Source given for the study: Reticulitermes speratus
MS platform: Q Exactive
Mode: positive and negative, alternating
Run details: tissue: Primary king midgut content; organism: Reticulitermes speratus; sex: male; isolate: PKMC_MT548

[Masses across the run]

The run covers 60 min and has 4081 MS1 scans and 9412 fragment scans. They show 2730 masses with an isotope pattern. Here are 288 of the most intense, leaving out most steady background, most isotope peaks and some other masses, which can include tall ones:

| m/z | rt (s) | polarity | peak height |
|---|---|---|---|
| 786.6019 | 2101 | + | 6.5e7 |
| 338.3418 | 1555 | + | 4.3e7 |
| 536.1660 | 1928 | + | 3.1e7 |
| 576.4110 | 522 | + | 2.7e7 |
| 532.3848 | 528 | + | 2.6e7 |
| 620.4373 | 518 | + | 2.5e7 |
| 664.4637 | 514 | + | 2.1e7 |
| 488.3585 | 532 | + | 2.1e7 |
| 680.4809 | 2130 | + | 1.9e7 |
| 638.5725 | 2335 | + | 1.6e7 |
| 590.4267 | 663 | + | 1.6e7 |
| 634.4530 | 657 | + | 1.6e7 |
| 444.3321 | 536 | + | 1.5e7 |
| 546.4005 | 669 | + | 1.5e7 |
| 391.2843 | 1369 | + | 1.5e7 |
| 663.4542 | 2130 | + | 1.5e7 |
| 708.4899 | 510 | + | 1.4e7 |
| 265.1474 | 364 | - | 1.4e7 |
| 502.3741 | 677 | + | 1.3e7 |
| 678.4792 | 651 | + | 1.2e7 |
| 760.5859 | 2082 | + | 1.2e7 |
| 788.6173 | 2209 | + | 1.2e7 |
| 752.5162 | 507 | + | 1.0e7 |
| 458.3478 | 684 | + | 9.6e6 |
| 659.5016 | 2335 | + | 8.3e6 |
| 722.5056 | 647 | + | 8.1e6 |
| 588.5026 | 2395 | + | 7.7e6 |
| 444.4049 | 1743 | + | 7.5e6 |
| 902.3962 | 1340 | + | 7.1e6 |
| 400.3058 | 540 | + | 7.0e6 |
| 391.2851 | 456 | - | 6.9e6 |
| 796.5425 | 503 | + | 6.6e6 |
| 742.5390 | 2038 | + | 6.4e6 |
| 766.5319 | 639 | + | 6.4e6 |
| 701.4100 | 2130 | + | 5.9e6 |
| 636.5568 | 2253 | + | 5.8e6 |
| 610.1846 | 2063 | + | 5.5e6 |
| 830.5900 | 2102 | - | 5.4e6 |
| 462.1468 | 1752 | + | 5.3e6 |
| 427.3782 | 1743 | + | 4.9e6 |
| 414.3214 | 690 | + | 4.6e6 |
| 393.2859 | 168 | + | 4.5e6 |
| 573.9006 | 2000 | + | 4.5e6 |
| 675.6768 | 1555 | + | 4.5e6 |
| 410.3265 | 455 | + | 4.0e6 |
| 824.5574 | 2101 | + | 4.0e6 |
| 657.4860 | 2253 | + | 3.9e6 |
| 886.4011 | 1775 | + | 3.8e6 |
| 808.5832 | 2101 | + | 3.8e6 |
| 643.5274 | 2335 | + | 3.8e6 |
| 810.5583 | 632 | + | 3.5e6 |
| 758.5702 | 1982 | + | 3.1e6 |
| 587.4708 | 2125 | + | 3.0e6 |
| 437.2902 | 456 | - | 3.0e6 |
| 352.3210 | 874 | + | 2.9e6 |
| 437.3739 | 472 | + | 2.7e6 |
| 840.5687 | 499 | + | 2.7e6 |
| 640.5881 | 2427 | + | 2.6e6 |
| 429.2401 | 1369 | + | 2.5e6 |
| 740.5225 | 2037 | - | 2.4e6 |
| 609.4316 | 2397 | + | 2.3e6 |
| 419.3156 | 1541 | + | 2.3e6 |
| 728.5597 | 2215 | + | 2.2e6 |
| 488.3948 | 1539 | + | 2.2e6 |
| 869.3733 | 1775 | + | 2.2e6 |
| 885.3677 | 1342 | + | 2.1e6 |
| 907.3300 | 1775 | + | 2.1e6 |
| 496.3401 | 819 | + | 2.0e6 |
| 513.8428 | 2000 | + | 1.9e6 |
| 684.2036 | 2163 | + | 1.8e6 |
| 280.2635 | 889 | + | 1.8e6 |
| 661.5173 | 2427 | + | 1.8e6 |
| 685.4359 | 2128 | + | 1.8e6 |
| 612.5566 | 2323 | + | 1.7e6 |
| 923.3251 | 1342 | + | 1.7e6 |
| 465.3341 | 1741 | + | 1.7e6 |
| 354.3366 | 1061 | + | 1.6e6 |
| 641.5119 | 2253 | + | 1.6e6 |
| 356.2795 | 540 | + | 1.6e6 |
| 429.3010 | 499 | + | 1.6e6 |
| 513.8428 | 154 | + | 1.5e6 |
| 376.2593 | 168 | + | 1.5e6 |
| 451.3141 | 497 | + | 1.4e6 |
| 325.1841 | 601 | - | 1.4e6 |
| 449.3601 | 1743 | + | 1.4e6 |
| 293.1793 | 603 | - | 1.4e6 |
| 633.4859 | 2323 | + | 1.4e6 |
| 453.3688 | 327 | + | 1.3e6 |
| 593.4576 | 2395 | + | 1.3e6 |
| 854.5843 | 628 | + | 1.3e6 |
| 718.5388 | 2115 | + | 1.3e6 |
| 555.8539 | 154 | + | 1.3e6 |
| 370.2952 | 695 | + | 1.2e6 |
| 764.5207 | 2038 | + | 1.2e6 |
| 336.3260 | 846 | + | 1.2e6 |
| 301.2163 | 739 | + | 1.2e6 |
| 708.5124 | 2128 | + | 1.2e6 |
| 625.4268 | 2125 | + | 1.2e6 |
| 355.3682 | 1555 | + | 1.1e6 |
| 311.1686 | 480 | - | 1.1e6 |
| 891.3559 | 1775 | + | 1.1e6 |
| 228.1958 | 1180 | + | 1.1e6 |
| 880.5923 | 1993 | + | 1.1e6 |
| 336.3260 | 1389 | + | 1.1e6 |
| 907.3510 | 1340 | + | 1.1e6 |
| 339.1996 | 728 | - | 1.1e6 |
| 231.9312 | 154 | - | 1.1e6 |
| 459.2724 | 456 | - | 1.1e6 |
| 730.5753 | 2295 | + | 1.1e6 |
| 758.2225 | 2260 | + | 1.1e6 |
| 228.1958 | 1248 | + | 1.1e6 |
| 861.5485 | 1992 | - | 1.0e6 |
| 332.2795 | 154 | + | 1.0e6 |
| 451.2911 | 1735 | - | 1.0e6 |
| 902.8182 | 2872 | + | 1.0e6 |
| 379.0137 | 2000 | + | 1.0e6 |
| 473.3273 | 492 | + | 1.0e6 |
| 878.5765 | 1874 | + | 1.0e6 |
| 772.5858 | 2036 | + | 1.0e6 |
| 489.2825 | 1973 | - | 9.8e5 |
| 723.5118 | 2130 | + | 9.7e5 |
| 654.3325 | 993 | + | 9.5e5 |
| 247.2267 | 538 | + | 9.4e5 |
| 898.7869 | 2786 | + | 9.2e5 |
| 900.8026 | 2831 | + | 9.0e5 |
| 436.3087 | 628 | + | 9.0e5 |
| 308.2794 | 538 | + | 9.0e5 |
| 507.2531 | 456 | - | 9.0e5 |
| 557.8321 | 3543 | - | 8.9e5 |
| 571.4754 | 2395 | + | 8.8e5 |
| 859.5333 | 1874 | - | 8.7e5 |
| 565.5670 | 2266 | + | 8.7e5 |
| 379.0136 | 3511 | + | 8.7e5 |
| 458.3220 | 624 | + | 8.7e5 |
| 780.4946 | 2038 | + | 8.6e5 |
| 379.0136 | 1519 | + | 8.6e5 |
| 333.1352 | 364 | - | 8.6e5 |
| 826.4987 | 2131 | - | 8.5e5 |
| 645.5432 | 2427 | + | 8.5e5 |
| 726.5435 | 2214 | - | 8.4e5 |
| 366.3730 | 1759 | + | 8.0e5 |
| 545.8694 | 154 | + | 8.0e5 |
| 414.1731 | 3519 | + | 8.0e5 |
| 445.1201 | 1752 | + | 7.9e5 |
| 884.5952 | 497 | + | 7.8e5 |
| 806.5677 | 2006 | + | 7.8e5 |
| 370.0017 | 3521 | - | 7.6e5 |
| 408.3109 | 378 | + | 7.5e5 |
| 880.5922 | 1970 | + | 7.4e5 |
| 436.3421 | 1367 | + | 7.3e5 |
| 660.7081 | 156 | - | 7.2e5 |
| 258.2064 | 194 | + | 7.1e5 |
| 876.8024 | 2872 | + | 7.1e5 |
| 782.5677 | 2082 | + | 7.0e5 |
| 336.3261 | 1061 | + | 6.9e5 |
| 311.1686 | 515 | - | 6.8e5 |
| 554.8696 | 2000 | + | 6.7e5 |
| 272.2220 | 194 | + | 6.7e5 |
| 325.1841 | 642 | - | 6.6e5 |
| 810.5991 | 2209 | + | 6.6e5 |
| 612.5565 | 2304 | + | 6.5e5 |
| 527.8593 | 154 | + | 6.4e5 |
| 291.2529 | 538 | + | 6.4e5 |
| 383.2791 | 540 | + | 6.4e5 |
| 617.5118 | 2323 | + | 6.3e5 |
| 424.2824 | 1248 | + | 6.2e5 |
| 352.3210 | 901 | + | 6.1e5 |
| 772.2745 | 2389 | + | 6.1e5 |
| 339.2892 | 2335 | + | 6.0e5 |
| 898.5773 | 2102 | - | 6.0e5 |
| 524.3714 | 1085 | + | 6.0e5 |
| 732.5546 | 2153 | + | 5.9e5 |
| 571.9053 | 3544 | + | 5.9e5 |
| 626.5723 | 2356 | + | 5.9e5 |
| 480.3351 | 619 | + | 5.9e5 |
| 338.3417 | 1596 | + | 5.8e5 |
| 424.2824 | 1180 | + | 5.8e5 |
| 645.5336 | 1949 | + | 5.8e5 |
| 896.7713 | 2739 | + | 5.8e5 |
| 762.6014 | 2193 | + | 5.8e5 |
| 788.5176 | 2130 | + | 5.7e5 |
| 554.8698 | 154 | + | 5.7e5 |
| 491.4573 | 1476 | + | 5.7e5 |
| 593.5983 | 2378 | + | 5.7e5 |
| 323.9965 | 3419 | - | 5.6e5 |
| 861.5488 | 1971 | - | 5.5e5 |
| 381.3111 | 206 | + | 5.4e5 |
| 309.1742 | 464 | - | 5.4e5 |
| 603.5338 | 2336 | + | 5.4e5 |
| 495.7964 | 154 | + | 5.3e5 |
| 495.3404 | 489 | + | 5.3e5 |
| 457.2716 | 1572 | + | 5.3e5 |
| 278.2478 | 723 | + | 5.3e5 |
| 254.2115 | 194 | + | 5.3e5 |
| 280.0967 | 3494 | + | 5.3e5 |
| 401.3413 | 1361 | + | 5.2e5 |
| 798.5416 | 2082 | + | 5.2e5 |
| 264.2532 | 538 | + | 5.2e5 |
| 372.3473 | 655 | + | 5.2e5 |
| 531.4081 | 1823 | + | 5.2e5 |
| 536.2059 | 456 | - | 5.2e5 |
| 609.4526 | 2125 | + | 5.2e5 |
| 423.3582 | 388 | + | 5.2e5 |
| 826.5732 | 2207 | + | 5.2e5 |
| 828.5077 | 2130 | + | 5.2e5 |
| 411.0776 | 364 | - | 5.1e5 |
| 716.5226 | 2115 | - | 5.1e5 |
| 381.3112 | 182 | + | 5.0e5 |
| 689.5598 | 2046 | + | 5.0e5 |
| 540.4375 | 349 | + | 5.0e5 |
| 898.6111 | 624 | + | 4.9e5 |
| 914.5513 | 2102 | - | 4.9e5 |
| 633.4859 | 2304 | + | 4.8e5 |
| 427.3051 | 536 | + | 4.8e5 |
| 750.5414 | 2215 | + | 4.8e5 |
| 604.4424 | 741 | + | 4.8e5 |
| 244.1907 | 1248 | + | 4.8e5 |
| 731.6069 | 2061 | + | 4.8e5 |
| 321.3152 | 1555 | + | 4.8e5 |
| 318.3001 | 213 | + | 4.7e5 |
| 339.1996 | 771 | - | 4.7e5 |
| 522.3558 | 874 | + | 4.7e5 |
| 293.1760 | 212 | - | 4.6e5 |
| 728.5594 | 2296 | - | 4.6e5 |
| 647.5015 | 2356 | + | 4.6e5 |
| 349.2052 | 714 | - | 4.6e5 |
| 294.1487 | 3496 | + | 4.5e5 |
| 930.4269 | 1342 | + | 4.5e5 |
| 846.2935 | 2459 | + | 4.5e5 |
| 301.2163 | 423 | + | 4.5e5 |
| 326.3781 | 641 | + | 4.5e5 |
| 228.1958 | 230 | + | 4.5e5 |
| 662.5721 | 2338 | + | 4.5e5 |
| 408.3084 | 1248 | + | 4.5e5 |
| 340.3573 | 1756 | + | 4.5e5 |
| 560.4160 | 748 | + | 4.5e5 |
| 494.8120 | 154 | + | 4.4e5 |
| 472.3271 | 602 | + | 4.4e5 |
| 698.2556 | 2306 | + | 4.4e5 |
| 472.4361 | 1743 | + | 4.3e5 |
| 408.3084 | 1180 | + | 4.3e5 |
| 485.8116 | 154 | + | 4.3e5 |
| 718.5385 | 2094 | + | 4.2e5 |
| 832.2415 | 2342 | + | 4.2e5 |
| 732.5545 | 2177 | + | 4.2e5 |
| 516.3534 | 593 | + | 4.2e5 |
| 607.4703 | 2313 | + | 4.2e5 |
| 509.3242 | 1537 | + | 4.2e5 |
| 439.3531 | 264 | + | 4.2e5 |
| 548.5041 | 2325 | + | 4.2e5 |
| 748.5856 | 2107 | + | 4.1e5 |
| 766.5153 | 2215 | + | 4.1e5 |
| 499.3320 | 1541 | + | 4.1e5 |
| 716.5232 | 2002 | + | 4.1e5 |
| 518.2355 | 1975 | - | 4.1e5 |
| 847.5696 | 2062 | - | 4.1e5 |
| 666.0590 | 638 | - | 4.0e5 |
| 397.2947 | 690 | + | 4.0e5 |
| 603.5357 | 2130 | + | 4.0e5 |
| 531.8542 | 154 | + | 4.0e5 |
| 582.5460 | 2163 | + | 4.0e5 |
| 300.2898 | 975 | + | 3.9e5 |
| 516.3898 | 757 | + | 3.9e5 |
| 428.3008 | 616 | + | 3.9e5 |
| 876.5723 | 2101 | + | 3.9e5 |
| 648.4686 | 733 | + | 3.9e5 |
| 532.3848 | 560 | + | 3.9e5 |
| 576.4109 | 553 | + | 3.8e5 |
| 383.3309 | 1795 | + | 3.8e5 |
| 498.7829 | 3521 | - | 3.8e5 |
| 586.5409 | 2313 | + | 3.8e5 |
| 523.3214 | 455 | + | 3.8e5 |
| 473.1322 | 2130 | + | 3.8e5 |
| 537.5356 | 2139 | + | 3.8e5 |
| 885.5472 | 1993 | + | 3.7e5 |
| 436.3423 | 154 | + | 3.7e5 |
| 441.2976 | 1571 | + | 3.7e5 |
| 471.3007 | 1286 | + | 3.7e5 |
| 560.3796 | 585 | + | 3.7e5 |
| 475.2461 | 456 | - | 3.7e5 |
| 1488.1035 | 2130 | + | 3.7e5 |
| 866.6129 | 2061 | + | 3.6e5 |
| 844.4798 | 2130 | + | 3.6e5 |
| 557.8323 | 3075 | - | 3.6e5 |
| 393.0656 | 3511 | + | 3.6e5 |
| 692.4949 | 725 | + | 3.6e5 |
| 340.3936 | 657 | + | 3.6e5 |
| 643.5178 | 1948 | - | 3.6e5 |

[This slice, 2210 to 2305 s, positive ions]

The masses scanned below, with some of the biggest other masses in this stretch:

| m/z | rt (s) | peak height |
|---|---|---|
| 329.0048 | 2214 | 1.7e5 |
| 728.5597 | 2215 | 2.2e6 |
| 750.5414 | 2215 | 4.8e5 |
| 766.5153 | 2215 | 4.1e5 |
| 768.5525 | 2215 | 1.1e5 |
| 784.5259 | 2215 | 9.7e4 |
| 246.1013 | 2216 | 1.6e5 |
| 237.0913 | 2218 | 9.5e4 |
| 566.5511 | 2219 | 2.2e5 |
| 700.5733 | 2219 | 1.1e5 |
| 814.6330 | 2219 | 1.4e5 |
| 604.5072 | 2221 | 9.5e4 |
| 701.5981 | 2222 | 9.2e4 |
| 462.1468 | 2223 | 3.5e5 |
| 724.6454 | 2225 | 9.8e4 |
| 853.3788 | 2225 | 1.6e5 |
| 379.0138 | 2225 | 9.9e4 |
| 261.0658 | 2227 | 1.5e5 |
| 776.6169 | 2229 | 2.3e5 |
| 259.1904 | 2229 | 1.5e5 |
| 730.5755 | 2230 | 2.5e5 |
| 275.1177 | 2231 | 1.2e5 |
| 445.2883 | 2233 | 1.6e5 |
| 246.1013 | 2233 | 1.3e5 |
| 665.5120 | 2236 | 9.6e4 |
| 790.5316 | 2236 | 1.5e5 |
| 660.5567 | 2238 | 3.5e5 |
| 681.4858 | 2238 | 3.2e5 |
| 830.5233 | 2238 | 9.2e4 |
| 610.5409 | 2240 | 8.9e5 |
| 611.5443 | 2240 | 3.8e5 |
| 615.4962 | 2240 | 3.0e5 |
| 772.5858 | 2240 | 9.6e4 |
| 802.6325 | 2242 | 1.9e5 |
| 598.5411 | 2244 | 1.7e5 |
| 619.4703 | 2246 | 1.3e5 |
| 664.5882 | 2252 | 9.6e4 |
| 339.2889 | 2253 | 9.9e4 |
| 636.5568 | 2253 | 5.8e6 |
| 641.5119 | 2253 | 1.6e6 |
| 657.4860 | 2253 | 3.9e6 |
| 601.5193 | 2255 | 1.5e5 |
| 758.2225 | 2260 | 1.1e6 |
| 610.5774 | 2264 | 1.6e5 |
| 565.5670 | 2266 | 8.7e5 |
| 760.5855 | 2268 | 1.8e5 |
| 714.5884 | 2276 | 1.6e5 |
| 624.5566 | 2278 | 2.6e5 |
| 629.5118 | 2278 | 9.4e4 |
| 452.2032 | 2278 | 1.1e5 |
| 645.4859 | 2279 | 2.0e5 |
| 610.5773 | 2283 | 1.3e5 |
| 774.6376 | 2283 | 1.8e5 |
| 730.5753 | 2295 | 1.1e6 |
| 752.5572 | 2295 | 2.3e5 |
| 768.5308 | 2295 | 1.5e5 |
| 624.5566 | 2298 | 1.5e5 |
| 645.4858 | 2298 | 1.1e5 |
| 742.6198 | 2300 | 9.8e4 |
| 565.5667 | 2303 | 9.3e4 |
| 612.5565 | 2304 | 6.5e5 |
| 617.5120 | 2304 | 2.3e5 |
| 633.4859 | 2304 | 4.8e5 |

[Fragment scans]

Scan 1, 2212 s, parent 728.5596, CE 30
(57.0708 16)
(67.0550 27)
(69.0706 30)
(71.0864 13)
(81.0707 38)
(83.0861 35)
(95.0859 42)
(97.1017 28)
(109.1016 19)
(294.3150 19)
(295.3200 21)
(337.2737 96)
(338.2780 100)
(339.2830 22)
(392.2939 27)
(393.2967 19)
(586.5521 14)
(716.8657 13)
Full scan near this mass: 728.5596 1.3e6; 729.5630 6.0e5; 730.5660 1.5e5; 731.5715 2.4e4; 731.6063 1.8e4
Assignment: Ion formula C41H79NO7P+; adduct and structure open.
Peak assignments:
392.2939 C20H43NO4P+
337.2737 C21H37O3+
109.1016 C8H13+
97.1017 C7H13+
95.0859 C7H11+
83.0861 C6H11+
81.0707 C6H9+
71.0864 C5H11+
69.0706 C5H9+
67.0550 C5H7+
57.0708 C4H9+

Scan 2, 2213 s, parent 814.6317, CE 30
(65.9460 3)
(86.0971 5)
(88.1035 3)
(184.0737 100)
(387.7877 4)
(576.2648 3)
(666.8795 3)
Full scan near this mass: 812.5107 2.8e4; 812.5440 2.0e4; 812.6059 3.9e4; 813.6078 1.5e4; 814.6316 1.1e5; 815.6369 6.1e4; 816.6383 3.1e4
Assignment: PC 38:2, C46H88NO8P, [M+H]+; phosphatidylcholine by its class-specific fragments.
Peak assignments:
184.0737 C5H15NO4P+
86.0971 C5H12N+

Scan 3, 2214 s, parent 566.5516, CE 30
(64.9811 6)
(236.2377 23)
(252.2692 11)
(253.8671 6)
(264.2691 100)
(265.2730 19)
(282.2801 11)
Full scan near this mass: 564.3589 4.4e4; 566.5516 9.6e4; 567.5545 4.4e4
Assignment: [M+H]+ of Cer 18:1;O2/18:0, C36H71NO3 (rule-based lipid annotation).
Peak assignments:
282.2801 C18H36NO+
264.2691 C18H34N+
252.2692 C17H34N+
236.2377 C16H30N+

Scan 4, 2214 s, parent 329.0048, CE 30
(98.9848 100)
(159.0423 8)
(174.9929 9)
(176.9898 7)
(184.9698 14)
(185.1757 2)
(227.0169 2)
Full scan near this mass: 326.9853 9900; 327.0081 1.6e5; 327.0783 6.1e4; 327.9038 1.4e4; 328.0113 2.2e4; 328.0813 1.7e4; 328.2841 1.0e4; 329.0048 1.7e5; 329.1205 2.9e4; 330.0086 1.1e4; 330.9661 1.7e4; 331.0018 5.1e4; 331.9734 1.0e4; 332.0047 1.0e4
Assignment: Formula candidates: C7H11ClN4O7P+, score 0.11.

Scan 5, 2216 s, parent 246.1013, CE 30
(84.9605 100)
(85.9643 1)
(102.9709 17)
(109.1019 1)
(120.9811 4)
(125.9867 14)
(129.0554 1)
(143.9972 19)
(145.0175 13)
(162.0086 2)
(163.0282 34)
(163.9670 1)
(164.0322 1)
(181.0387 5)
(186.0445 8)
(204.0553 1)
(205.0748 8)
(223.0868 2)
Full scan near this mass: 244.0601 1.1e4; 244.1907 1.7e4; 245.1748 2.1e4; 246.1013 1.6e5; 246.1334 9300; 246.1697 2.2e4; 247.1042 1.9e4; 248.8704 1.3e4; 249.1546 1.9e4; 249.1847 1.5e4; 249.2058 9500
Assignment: Reads as calcium adduct ion (CaC9H20NO4+).

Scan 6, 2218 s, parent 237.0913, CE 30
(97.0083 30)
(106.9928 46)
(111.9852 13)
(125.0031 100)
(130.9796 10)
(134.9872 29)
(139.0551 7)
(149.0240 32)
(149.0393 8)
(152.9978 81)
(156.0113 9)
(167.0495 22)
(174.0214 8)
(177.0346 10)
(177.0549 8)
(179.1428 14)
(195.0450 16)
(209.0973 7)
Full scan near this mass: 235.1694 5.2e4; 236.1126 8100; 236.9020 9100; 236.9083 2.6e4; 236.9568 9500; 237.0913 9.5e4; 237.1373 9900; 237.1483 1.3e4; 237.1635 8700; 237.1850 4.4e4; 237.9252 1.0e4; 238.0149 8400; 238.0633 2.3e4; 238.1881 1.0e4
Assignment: Not annotated. The spectrum may be mixed.

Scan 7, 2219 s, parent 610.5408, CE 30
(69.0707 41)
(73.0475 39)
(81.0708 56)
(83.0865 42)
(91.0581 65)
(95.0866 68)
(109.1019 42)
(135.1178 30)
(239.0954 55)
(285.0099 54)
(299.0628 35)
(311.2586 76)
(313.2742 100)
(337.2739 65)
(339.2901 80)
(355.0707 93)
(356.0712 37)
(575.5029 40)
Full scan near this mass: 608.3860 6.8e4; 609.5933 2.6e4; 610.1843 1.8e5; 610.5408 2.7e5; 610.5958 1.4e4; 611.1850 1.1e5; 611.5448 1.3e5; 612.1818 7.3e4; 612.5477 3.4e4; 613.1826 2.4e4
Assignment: Likely formula C37H68O5 ([M+NH4]+, ion C37H72NO5+). The spectrum may be mixed.
Peak assignments:
339.2901 C21H39O3+
337.2739 C21H37O3+
313.2742 C19H37O3+
311.2586 C19H35O3+
135.1178 C10H15+
109.1019 C8H13+
95.0866 C7H11+
83.0865 C6H11+
81.0708 C6H9+
69.0707 C5H9+

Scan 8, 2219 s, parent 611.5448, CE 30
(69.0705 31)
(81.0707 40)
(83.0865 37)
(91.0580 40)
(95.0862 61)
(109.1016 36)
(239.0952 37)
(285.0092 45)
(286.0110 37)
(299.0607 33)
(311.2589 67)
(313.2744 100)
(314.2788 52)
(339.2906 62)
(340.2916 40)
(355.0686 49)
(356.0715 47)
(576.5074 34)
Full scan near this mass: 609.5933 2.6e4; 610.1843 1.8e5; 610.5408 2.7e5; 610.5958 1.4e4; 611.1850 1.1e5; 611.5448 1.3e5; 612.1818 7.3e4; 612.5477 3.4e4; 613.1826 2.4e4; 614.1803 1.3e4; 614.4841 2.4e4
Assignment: Ion formula C37H72NO5+; adduct and structure open. The selected precursor is its M+1 isotope peak. The spectrum may be mixed.

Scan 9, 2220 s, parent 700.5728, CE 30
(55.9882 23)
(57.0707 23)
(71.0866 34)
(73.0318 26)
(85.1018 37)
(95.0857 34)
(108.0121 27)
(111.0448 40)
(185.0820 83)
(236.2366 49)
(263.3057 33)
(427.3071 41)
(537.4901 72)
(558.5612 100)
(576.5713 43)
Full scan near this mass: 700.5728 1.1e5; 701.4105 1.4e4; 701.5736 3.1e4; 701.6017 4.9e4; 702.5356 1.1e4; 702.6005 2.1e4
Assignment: No confident match or formula.

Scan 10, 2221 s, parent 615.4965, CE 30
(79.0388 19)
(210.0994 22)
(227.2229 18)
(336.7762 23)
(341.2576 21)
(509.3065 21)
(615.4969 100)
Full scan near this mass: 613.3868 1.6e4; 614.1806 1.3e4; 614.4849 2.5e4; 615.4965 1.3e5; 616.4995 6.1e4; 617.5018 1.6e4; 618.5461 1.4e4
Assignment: Appears at about the same time as scan 7, and together they fit one molecule, C37H68O5, as [M+NH4]+ there and [M+Na]+ here. The ion is then C37H68NaO5+.

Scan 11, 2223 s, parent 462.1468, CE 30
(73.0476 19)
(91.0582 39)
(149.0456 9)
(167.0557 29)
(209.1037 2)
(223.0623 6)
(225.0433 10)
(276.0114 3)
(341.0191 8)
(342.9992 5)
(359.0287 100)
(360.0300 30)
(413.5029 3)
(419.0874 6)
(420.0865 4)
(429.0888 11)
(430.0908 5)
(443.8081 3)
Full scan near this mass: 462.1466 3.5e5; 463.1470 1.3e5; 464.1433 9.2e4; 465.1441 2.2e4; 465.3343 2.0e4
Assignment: Likely siloxane background ion.

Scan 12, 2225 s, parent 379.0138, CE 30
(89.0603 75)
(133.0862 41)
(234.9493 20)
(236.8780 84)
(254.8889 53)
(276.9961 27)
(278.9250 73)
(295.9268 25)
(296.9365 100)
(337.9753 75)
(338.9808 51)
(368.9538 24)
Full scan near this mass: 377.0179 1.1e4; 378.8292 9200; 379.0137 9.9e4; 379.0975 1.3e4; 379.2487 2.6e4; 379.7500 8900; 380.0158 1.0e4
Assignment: Likely inorganic or metal-containing ion.

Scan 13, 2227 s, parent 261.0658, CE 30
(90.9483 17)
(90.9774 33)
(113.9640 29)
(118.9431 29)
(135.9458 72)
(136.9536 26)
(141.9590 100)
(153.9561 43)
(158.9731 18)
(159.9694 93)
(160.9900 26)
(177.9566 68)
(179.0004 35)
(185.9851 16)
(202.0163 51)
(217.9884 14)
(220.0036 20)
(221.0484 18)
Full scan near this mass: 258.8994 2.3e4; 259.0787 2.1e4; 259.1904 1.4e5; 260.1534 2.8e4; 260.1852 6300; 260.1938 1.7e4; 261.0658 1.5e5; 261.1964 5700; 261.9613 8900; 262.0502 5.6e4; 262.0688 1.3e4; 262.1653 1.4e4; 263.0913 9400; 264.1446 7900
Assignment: Reads as iron adduct ion (FeC9H19NO4+).

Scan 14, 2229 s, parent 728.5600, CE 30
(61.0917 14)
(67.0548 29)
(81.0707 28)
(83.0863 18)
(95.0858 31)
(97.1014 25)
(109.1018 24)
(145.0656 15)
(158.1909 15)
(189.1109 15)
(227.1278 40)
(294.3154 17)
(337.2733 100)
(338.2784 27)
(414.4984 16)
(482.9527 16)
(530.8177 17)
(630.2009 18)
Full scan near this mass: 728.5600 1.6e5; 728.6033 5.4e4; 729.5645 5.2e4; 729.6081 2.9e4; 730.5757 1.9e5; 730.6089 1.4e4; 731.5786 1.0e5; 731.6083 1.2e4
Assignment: Tentative composition C41H79NO7P+.

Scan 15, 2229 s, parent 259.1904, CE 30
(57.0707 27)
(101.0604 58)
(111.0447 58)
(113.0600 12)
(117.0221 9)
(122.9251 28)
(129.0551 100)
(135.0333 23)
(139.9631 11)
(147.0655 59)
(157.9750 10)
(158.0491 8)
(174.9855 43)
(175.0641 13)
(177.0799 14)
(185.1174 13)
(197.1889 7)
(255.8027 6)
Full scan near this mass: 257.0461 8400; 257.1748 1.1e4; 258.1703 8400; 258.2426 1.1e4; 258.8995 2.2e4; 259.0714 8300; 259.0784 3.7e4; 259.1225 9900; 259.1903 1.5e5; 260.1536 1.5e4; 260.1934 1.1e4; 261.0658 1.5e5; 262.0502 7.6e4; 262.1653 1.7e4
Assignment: Tentatively dibutyladipate, CCCCOC(=O)CCCCC(=O)OCCCC (C14H26O4, [M+H]+).
Structure candidates for C14H26O4 [M+H]+, most likely first:
dibutyladipate, CCCCOC(=O)CCCCC(=O)OCCCC 0.54
Diisobutyl adipate, CC(C)COC(=O)CCCCC(=O)OCC(C)C 0.19
other 0.27
Peak assignments:
185.1174 C10H17O3+
147.0655 C6H11O4+
129.0551 C6H9O3+
113.0600 C6H9O2+
111.0447 C6H7O2+
101.0604 C5H9O2+
57.0707 C4H9+

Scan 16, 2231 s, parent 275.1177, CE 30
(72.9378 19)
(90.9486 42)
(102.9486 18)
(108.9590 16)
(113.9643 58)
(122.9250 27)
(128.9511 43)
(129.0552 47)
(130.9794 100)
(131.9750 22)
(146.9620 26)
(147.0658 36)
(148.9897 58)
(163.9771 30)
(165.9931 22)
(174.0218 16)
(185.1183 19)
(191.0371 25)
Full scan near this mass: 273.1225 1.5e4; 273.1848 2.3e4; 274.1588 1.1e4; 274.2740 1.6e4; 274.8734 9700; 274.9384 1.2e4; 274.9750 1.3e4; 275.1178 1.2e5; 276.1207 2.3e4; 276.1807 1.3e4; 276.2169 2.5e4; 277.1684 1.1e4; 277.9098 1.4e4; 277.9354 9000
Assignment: Reads as iron adduct ion (FeC11H25NO3+).

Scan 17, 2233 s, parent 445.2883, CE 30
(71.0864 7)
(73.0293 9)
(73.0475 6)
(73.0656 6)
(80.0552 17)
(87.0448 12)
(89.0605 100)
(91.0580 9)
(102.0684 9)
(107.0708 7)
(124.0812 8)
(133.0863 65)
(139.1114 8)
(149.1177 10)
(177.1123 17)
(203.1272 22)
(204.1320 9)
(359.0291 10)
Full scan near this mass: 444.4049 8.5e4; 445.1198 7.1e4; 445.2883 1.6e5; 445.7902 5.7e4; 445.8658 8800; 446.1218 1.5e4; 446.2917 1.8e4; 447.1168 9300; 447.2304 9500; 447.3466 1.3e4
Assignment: No confident match or formula.

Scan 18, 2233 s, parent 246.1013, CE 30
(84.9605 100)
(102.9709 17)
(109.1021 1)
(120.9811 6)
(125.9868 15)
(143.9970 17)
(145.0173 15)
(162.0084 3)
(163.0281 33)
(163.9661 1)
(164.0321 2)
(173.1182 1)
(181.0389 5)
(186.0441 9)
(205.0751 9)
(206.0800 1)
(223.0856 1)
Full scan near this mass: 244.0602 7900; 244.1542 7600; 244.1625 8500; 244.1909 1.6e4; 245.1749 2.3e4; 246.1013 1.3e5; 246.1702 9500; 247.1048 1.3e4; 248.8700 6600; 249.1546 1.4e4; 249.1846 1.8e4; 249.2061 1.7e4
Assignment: Reads as calcium adduct ion (CaC9H20NO4+).

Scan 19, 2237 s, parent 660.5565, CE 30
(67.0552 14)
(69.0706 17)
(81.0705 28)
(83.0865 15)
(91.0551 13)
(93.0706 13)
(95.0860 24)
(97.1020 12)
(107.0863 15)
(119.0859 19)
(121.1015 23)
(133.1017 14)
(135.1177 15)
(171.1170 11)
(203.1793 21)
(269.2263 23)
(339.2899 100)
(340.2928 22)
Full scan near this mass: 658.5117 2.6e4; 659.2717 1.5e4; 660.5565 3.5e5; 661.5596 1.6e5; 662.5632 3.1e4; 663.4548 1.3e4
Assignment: Likely formula C41H70O5 ([M+NH4]+, ion C41H74NO5+).
Peak assignments:
339.2899 C21H39O3+
269.2263 C20H29+
203.1793 C15H23+
171.1170 C13H15+
135.1177 C10H15+
133.1017 C10H13+
121.1015 C9H13+
119.0859 C9H11+
107.0863 C8H11+
97.1020 C7H13+
95.0860 C7H11+
93.0706 C7H9+
91.0551 C7H7+
83.0865 C6H11+
81.0705 C6H9+
69.0706 C5H9+
67.0552 C5H7+

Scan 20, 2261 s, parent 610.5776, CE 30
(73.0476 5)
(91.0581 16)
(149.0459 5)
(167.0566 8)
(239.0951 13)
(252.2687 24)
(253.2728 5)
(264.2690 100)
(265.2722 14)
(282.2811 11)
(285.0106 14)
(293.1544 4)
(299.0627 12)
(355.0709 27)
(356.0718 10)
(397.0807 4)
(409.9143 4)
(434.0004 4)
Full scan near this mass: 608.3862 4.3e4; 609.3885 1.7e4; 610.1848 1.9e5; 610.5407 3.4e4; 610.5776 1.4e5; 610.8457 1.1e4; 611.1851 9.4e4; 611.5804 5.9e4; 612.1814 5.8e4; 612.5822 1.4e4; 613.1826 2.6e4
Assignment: Likely formula C38H75NO4 ([M+H]+, ion C38H76NO4+). The spectrum may be mixed.
Peak assignments:
264.2690 C18H34N+
252.2687 C17H34N+

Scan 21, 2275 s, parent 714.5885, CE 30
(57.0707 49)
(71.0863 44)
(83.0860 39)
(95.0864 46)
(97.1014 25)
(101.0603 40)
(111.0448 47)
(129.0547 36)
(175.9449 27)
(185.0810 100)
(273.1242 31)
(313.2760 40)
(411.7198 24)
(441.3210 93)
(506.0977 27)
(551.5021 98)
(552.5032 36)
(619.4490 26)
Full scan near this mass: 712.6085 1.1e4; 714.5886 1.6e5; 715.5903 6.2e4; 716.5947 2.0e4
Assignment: Tentative composition C41H80NO8+.
Peak assignments:
185.0810 C9H13O4+
129.0547 C6H9O3+
111.0448 C6H7O2+
101.0603 C5H9O2+
97.1014 C7H13+
95.0864 C7H11+
83.0860 C6H11+
71.0863 C5H11+
57.0707 C4H9+

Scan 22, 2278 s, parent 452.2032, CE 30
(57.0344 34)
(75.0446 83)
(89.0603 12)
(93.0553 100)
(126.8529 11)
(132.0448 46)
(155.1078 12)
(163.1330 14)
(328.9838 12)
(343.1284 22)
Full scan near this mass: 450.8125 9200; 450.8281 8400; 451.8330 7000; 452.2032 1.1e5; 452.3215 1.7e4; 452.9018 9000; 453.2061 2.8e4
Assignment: Likely formula C21H26N2O8 ([M+NH4]+, ion C21H30N3O8+). A better scan would help confirm this.
Structure candidates for C21H26N2O8 [M+NH4]+, most likely first:
O=C(Nc1ccc(Cc2ccc(NC(=O)OCC(O)CO)cc2)cc1)OCC(O)CO (in silico) 0.17
O=C(Nc1ccc(Cc2ccc(NC(=O)OC(CO)CO)cc2)cc1)OC(CO)CO 0.05
other 0.78
Peak assignments:
163.1330 C8H19O3+
155.1078 C9H15O2+
132.0448 C8H6NO+
93.0553 C3H9O3+
89.0603 C4H9O2+
75.0446 C3H7O2+
57.0344 C3H5O+

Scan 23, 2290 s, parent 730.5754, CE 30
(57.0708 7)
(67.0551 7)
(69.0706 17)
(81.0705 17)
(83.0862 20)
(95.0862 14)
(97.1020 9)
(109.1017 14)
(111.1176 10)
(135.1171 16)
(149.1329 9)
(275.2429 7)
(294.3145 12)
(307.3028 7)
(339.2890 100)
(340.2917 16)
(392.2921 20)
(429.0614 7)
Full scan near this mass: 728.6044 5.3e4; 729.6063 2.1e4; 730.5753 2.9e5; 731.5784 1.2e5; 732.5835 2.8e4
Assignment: Ion formula C41H81NO7P+; adduct and structure open.

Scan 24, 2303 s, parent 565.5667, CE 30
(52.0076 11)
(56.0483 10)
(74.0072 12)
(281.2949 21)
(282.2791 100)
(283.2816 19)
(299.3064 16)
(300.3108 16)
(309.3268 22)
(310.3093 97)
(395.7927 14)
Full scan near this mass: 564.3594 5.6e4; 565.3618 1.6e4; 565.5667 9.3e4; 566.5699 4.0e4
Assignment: Tentative composition C36H73N2O2+. This spectrum alone may not be enough to confirm it.

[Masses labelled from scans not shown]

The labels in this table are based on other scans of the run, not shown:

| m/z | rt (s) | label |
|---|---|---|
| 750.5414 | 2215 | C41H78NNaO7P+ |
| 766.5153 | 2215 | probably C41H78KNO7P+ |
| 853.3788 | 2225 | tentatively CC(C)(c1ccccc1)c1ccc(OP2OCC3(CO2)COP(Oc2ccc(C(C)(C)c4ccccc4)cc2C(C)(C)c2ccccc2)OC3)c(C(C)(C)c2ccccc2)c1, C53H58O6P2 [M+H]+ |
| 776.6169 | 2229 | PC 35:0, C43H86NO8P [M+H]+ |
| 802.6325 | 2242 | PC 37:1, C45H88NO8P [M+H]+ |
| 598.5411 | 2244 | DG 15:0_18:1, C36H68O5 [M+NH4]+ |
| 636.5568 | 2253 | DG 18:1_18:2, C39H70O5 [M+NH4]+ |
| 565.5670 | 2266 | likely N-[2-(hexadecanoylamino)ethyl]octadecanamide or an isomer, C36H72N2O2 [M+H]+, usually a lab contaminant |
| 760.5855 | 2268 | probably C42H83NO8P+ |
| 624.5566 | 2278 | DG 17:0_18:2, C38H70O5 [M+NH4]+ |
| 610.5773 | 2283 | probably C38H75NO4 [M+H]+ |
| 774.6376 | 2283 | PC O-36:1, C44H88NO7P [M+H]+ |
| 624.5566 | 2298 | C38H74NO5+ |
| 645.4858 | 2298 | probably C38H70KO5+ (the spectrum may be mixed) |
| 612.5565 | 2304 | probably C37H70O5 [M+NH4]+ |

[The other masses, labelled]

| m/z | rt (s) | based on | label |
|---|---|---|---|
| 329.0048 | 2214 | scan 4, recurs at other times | unlabelled (perhaps background, or a peak's tail) |
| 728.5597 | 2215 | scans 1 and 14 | C41H79NO7P+ |
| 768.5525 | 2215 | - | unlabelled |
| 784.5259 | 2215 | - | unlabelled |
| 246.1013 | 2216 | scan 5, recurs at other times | probably a calcium adduct ion (perhaps background, or a peak's tail) |
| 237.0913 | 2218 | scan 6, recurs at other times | unlabelled (perhaps background, or a peak's tail) |
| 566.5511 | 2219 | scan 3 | Cer 18:1;O2/18:0, C36H71NO3 [M+H]+ |
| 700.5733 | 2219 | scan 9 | unlabelled |
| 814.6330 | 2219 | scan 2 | PC 38:2, C46H88NO8P [M+H]+ |
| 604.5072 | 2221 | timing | probably [M+K]+ of the molecule that gives 566.5511 (Cer 18:1;O2/18:0) |
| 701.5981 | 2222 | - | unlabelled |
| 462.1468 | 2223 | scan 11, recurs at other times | probably a siloxane background ion (perhaps background, or a peak's tail) |
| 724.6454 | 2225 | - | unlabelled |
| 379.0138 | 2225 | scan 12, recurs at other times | probably an inorganic or metal-containing ion (perhaps background, or a peak's tail) |
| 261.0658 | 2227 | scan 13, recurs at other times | probably an iron adduct ion (perhaps background, or a peak's tail) |
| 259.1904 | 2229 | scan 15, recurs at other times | tentatively dibutyladipate, C14H26O4 [M+H]+, usually a lab contaminant (perhaps background, or a peak's tail) |
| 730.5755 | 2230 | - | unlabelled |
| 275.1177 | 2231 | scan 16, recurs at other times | probably an iron adduct ion (perhaps background, or a peak's tail) |
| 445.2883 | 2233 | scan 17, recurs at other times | unlabelled (perhaps background, or a peak's tail) |
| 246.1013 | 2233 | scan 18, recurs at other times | probably a calcium adduct ion (perhaps background, or a peak's tail) |
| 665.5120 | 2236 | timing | probably [M+Na]+ of the molecule that gives 660.5567 (C41H70O5) |
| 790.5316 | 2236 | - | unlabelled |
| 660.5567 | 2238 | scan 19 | probably C41H70O5 [M+NH4]+ |
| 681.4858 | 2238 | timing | probably [M+K]+ of the molecule that gives 660.5567 (C41H70O5) |
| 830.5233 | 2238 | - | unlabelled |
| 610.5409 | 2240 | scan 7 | probably C37H68O5 [M+NH4]+ (the spectrum may be mixed) |
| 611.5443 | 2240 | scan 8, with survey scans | probably an isotope peak of 610.5409 |
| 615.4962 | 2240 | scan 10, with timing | probably [M+Na]+ of the molecule that gives 610.5409 (C37H68O5) |
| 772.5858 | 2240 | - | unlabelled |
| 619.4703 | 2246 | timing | probably [M+K]+ of the molecule that gives 598.5411 (DG 15:0_18:1) |
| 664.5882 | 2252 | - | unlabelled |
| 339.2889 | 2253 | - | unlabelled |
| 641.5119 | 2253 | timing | probably [M+Na]+ of the molecule that gives 636.5568 (DG 18:1_18:2) |
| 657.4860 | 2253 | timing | probably [M+K]+ of the molecule that gives 636.5568 (DG 18:1_18:2) |
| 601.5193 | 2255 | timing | probably [M+H-H2O]+ of the molecule that gives 636.5568 (DG 18:1_18:2) |
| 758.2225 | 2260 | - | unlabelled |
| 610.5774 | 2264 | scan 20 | probably C38H75NO4 [M+H]+ (the spectrum may be mixed) |
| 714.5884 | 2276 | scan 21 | tentatively C41H80NO8+ |
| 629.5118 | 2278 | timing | probably [M+Na]+ of the molecule that gives 624.5566 (DG 17:0_18:2) |
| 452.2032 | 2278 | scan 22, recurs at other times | probably C21H26N2O8 [M+NH4]+ (perhaps background, or a peak's tail) |
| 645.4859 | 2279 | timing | probably [M+K]+ of the molecule that gives 624.5566 (DG 17:0_18:2) |
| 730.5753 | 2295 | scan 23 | probably C41H81NO7P+, which with 752.5572 and 768.5308 fits [M+H]+ of C41H80NO7P |
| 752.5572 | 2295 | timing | probably [M+Na]+ of the molecule that gives 730.5753 (C41H80NO7P) |
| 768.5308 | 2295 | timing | probably [M+K]+ of the molecule that gives 730.5753 (C41H80NO7P) |
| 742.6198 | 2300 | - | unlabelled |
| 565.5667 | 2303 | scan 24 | tentatively C36H73N2O2+ |
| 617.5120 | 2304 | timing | probably [M+Na]+ of the molecule that gives 612.5565 (C37H70O5) |
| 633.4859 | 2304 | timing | probably [M+K]+ of the molecule that gives 612.5565 (C37H70O5) |

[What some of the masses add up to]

- At 2219 s, 2 masses probably come from one molecule, Cer 18:1;O2/18:0 (C36H71NO3): 566.5511 [M+H]+ and 604.5072 [M+K]+.
- At 2238 s, 3 masses probably come from one molecule, C41H70O5: 660.5567 [M+NH4]+, 665.5120 [M+Na]+ and 681.4858 [M+K]+.
- At 2240 s, 2 masses probably come from one molecule, C37H68O5: 610.5409 [M+NH4]+ and 615.4962 [M+Na]+.
- At 2244 s, 2 masses probably come from one molecule, DG 15:0_18:1 (C36H68O5): 598.5411 [M+NH4]+ and 619.4703 [M+K]+.
- At 2253 s, 4 masses probably come from one molecule, DG 18:1_18:2 (C39H70O5): 636.5568 [M+NH4]+, 641.5119 [M+Na]+, 657.4860 [M+K]+ and 601.5193 [M+H-H2O]+.
- At 2278 s, 3 masses probably come from one molecule, DG 17:0_18:2 (C38H70O5): 624.5566 [M+NH4]+, 629.5118 [M+Na]+ and 645.4859 [M+K]+.
- At 2295 s, 3 masses probably come from one molecule, C41H80NO7P: 730.5753 [M+H]+, 752.5572 [M+Na]+ and 768.5308 [M+K]+.
- At 2304 s, 3 masses probably come from one molecule, C37H70O5: 612.5565 [M+NH4]+, 617.5120 [M+Na]+ and 633.4859 [M+K]+.